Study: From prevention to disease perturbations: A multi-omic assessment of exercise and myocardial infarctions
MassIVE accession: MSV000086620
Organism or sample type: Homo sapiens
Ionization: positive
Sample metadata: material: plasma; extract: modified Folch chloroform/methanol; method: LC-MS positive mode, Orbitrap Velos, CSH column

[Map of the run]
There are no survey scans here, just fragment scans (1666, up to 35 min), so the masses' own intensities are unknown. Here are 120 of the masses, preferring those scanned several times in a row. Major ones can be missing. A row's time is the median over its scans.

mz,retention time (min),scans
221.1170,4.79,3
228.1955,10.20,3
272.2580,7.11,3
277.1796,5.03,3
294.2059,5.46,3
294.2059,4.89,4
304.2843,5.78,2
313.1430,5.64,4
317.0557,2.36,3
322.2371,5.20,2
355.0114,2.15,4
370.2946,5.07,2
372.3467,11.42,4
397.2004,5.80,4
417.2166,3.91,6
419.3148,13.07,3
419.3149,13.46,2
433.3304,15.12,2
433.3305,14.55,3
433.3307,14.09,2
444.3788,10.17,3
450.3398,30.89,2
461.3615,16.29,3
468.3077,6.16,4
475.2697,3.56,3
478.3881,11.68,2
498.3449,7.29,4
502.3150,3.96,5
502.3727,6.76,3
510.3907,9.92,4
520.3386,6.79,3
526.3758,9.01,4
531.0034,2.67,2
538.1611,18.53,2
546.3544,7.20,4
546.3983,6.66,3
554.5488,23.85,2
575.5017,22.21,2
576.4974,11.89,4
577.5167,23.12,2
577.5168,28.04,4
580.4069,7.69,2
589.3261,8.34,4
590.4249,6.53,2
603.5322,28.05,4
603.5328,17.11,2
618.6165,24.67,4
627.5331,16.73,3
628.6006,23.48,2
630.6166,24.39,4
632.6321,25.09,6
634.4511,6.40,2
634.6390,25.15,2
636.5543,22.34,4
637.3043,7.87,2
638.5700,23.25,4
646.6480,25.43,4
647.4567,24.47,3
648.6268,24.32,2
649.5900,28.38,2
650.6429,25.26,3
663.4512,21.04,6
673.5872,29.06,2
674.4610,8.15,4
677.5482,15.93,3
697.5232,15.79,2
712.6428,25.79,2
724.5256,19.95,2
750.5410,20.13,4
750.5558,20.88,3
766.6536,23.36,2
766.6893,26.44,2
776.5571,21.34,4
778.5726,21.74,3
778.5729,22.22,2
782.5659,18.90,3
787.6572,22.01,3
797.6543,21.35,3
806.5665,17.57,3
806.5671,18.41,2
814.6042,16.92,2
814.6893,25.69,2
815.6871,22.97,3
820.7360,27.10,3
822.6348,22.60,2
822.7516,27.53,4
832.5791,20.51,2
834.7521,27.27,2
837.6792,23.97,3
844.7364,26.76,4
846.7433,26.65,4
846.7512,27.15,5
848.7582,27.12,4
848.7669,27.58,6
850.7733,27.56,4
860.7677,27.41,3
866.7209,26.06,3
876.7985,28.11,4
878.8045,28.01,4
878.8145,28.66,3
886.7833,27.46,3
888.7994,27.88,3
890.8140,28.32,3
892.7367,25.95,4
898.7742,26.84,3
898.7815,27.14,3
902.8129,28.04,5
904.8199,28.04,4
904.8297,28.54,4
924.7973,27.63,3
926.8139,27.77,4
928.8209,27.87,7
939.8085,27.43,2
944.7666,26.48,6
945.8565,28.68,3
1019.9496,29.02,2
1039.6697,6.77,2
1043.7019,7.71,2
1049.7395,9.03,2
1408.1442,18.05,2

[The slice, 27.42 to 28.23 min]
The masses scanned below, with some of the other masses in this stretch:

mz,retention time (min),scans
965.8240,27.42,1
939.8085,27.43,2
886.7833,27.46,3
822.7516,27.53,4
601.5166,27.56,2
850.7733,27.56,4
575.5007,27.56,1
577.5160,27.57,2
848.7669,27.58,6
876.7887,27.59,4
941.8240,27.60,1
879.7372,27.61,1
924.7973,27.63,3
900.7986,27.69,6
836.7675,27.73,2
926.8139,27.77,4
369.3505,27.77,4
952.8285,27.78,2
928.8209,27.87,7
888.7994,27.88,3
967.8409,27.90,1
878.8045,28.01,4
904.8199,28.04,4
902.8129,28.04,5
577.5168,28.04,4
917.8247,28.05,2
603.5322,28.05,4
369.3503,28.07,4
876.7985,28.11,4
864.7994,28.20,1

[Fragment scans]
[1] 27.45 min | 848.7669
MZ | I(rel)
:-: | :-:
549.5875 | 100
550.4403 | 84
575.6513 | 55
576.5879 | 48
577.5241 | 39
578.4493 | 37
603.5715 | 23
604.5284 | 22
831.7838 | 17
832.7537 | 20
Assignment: Best ion formula, uncertain: C53H102NO6+.

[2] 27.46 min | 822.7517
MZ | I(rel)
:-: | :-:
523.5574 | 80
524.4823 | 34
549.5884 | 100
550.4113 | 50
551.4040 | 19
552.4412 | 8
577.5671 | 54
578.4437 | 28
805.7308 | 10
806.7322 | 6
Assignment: Best ion formula, uncertain: C51H100NO6+. This scan alone may not settle the call.

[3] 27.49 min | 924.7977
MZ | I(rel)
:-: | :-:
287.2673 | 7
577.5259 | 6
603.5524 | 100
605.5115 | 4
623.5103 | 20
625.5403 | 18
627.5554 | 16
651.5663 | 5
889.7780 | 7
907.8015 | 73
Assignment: Composition C59H106NO6+; not identified further.
Peak formulas, by exact mass: 907.8015 C59H105NO5+•; 627.5554 C38H75O6+; 625.5403 C38H73O6+; 623.5103 C37H69NO6+•

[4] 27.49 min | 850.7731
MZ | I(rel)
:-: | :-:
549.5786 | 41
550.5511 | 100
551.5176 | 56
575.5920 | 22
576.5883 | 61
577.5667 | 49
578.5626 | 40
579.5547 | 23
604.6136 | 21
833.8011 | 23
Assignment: Best ion formula, uncertain: C53H102NO6+. The selected precursor is its M+2 isotope peak.

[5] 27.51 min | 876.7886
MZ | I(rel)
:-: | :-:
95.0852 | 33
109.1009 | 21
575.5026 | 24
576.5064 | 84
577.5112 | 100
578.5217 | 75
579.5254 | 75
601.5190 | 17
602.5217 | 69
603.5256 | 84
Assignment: Composition C55H104NO6+; not identified further. The selected precursor is its M+2 isotope peak.

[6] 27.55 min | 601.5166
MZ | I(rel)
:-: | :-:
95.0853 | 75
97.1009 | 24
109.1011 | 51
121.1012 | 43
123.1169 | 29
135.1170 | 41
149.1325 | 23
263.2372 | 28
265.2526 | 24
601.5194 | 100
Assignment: C39H69O4+; most likely C39H70O5 as [M+H-H2O]+. No structure assigned.
Peak formulas, by exact mass: 601.5194 C39H69O4+ (precursor); 265.2526 C18H33O+; 263.2372 C18H31O+; 149.1325 C11H17+; 135.1170 C10H15+; 123.1169 C9H15+; 121.1012 C9H13+; 109.1011 C8H13+; 97.1009 C7H13+; 95.0853 C7H11+

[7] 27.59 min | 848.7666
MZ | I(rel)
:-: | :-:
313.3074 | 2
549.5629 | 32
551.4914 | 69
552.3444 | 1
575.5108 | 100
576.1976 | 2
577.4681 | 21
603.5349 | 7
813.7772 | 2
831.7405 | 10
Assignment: Composition C53H102NO6+; not identified further. Class: Glycerolipids.
Peak formulas, by exact mass: 831.7405 C53H99O6+; 603.5349 C39H71O4+; 577.4681 C35H63NO5+•

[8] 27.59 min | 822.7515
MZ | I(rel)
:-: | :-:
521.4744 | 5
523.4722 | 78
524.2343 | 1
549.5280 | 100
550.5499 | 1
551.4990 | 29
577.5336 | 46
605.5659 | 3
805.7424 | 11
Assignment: Best ion formula, uncertain: C51H100NO6+.

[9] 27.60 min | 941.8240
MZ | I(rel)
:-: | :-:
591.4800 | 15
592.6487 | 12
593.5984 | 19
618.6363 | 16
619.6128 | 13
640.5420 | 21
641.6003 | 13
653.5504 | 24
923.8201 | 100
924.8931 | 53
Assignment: Composition C59H109N2O6+; not identified further. This ion alone may not settle the call.
Peak formulas, by exact mass: 923.8201 C59H107N2O5+; 653.5504 C43H73O4+; 640.5420 C42H72O4+•; 619.6128 C40H79N2O2+; 593.5984 C38H77N2O2+

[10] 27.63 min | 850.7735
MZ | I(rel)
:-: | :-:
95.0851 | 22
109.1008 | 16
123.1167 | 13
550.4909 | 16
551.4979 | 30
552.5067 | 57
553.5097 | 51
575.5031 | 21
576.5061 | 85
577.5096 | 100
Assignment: Composition C53H102NO6+; not identified further. The selected precursor is its M+2 isotope peak.

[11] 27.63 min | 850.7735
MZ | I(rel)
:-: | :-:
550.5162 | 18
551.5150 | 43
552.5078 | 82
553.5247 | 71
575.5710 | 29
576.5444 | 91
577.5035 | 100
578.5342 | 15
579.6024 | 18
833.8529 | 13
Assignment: Best ion formula, uncertain: C53H102NO6+. The selected precursor is its M+2 isotope peak.

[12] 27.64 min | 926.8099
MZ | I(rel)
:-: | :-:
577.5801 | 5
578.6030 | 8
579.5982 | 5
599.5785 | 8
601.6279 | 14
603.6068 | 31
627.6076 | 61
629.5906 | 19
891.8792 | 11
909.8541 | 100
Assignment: Composition C59H108NO6+; not identified further. This scan alone may not settle the call.

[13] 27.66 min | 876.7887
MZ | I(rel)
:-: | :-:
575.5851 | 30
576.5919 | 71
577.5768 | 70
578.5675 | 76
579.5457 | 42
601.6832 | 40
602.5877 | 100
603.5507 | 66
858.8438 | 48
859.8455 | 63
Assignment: Best ion formula, uncertain: C55H104NO6+. The selected precursor is its M+2 isotope peak.

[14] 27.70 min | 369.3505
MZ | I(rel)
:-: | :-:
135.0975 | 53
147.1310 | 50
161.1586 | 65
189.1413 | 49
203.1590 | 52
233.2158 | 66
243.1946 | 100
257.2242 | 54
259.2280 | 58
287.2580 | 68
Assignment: Composition C27H45+; not identified further. This scan alone may not settle the call. Some main peaks are unassigned, so the spectrum may be mixed.

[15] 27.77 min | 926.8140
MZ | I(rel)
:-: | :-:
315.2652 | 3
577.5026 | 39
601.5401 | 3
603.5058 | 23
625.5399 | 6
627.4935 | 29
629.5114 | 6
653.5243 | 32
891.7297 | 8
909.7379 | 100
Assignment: Best ion formula, uncertain: C59H108NO6+. Some main peaks are unassigned, so the spectrum may be mixed.

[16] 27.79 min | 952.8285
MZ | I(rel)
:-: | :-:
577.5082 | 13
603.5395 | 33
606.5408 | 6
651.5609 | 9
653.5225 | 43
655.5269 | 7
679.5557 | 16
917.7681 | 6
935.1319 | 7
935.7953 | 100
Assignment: Composition C61H110NO6+; not identified further. This scan alone may not settle the call.

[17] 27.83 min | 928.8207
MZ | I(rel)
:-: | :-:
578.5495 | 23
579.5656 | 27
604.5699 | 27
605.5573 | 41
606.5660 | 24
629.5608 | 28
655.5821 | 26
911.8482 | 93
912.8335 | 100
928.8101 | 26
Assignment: Best ion formula, uncertain: C59H108NO6+. The selected precursor is its M+2 isotope peak.

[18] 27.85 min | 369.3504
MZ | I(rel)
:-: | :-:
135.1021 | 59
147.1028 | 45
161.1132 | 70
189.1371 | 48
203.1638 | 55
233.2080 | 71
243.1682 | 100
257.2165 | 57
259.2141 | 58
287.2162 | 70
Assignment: Best ion formula, uncertain: C27H45+. This scan alone may not settle the call. Some main peaks are unassigned, so the spectrum may be mixed.

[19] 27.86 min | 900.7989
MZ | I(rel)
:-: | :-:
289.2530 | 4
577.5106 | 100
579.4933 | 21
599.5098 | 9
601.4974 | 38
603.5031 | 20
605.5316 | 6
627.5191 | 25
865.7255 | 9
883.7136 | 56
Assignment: Composition C57H106NO6+; not identified further.

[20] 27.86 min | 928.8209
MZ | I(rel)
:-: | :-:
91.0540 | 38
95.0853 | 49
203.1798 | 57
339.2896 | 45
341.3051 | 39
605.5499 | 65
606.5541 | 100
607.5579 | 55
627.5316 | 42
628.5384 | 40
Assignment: Best ion formula, uncertain: C59H108NO6+. The selected precursor is its M+2 isotope peak.

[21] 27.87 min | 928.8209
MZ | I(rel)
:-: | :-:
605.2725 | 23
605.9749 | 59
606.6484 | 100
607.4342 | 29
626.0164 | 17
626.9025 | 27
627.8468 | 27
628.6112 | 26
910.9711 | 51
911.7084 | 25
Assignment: Best ion formula, uncertain: C59H108NO6+. The selected precursor is its M+2 isotope peak.

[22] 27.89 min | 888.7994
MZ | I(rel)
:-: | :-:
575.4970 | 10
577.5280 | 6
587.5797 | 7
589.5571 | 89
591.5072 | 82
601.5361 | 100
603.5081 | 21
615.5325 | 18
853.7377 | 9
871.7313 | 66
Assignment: Composition C56H106NO6+; not identified further. This scan alone may not settle the call.

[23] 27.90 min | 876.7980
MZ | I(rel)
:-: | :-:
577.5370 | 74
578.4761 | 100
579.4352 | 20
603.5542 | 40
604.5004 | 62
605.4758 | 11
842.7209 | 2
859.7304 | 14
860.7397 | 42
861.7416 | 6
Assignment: Best ion formula, uncertain: C55H106NO6+.

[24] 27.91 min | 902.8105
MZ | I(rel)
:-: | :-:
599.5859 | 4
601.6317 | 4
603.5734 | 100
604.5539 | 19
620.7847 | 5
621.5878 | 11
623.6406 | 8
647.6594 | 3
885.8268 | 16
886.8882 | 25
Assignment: Best ion formula, uncertain: C57H108NO6+. This scan alone may not settle the call.

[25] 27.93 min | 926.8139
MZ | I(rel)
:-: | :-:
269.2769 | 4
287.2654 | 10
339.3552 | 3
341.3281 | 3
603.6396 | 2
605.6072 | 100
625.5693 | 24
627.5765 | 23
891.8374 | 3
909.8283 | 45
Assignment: Composition C59H108NO6+; not identified further. This scan alone may not settle the call.

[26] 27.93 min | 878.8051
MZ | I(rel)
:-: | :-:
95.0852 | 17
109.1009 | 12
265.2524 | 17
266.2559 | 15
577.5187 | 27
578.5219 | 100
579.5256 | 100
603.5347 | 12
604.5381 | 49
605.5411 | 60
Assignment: Composition C55H106NO6+; not identified further. The selected precursor is its M+2 isotope peak.

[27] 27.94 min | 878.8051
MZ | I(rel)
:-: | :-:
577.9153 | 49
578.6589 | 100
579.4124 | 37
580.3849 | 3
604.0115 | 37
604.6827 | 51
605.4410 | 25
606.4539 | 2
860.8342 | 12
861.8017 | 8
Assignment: Best ion formula, uncertain: C55H106NO6+. The selected precursor is its M+2 isotope peak.

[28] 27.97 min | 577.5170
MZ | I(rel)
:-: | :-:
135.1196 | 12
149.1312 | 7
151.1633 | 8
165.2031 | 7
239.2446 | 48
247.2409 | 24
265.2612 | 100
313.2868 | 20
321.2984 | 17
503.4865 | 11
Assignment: Best ion formula, uncertain: C37H69O4+.

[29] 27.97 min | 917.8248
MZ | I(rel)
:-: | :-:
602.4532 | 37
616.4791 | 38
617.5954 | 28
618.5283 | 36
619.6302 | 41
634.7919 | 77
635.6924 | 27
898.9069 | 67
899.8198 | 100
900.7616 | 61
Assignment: Best ion formula, uncertain: C57H109N2O6+. This ion alone may not settle the call.

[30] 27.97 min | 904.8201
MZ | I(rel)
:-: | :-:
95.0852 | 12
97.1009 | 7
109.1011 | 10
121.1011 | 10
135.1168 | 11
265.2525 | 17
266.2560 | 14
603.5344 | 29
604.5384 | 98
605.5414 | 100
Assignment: Best ion formula, uncertain: C57H108NO6+. The selected precursor is its M+2 isotope peak.

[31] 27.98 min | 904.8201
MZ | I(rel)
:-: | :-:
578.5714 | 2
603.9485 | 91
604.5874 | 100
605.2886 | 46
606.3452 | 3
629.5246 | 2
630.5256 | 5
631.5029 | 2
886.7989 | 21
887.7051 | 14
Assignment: Best ion formula, uncertain: C57H108NO6+. The selected precursor is its M+2 isotope peak.

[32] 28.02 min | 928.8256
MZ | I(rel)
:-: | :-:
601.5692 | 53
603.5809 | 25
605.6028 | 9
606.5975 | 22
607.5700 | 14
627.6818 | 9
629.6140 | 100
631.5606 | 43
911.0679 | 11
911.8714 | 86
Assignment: Best ion formula, uncertain: C59H110NO6+. This scan alone may not settle the call.

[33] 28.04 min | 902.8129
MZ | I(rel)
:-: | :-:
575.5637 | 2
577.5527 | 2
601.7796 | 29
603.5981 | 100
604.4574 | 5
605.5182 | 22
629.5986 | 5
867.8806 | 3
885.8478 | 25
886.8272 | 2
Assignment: Composition C57H108NO6+; not identified further. This scan alone may not settle the call.

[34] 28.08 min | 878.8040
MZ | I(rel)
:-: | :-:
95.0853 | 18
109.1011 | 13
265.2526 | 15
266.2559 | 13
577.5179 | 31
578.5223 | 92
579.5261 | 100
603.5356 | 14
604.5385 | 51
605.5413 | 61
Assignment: Composition C55H106NO6+; not identified further. The selected precursor is its M+2 isotope peak.

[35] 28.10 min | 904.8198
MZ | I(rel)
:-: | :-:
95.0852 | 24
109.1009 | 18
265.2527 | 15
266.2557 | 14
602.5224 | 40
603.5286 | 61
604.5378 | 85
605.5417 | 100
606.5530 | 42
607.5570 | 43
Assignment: Best ion formula, uncertain: C57H108NO6+. The selected precursor is its M+2 isotope peak.

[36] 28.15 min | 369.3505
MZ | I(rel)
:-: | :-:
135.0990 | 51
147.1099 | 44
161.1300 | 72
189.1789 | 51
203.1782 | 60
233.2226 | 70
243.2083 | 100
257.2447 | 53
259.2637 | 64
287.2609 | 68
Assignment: Best ion formula, uncertain: C27H45+. This scan alone may not settle the call. Some main peaks are unassigned, so the spectrum may be mixed.

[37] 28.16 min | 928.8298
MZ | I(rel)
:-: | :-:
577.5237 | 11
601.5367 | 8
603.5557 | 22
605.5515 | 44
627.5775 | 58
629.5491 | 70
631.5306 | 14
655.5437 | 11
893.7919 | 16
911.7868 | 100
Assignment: Composition C59H110NO6+; not identified further. Class: Glycerolipids.
Peak formulas, by exact mass: 893.7919 C59H105O5+; 631.5306 C40H71O5+; 629.5491 C41H73O4+; 605.5515 C39H73O4+; 603.5557 C36H75O6+

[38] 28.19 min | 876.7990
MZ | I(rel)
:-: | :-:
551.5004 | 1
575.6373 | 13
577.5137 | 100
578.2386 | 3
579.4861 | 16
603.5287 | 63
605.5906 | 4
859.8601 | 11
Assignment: Composition C55H106NO6+; not identified further.

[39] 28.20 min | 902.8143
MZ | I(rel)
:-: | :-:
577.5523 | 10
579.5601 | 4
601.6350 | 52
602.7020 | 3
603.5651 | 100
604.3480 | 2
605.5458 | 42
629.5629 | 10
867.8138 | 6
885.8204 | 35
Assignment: Best ion formula, uncertain: C57H108NO6+. This scan alone may not settle the call.

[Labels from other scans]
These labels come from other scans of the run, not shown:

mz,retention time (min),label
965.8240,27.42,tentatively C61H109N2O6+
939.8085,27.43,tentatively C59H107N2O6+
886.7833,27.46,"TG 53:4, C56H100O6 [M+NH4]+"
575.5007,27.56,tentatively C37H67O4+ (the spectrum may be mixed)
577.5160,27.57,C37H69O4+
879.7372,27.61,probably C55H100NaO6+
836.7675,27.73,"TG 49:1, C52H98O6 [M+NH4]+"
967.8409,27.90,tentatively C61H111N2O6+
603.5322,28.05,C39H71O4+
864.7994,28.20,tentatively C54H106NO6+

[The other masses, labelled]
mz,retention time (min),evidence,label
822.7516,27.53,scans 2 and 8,tentatively C51H100NO6+
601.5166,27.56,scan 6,probably C39H70O5 [M+H-H2O]+
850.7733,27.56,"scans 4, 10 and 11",perhaps an isotope peak of C53H102NO6+
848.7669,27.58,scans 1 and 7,tentatively C53H102NO6+
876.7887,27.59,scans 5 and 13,perhaps an isotope peak of C55H104NO6+
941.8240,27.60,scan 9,probably C59H109N2O6+
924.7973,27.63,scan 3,C59H106NO6+
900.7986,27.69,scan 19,probably C57H106NO6+
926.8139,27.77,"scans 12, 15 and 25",probably C59H108NO6+
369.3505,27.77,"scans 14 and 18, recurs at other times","probably C27H45+ (the spectrum may be mixed) (perhaps background, or a peak's tail)"
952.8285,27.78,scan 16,probably C61H110NO6+
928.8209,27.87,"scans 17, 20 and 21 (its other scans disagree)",perhaps an isotope peak of C59H108NO6+
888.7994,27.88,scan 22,probably C56H106NO6+
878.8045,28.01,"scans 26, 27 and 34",perhaps an isotope peak of C55H106NO6+
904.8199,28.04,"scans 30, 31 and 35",perhaps an isotope peak of C57H108NO6+
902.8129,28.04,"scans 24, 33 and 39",tentatively C57H108NO6+
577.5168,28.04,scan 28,tentatively C37H69O4+
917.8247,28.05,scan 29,tentatively C57H109N2O6+
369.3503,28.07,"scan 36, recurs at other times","tentatively C27H45+ (the spectrum may be mixed) (perhaps background, or a peak's tail)"
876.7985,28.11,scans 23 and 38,tentatively C55H106NO6+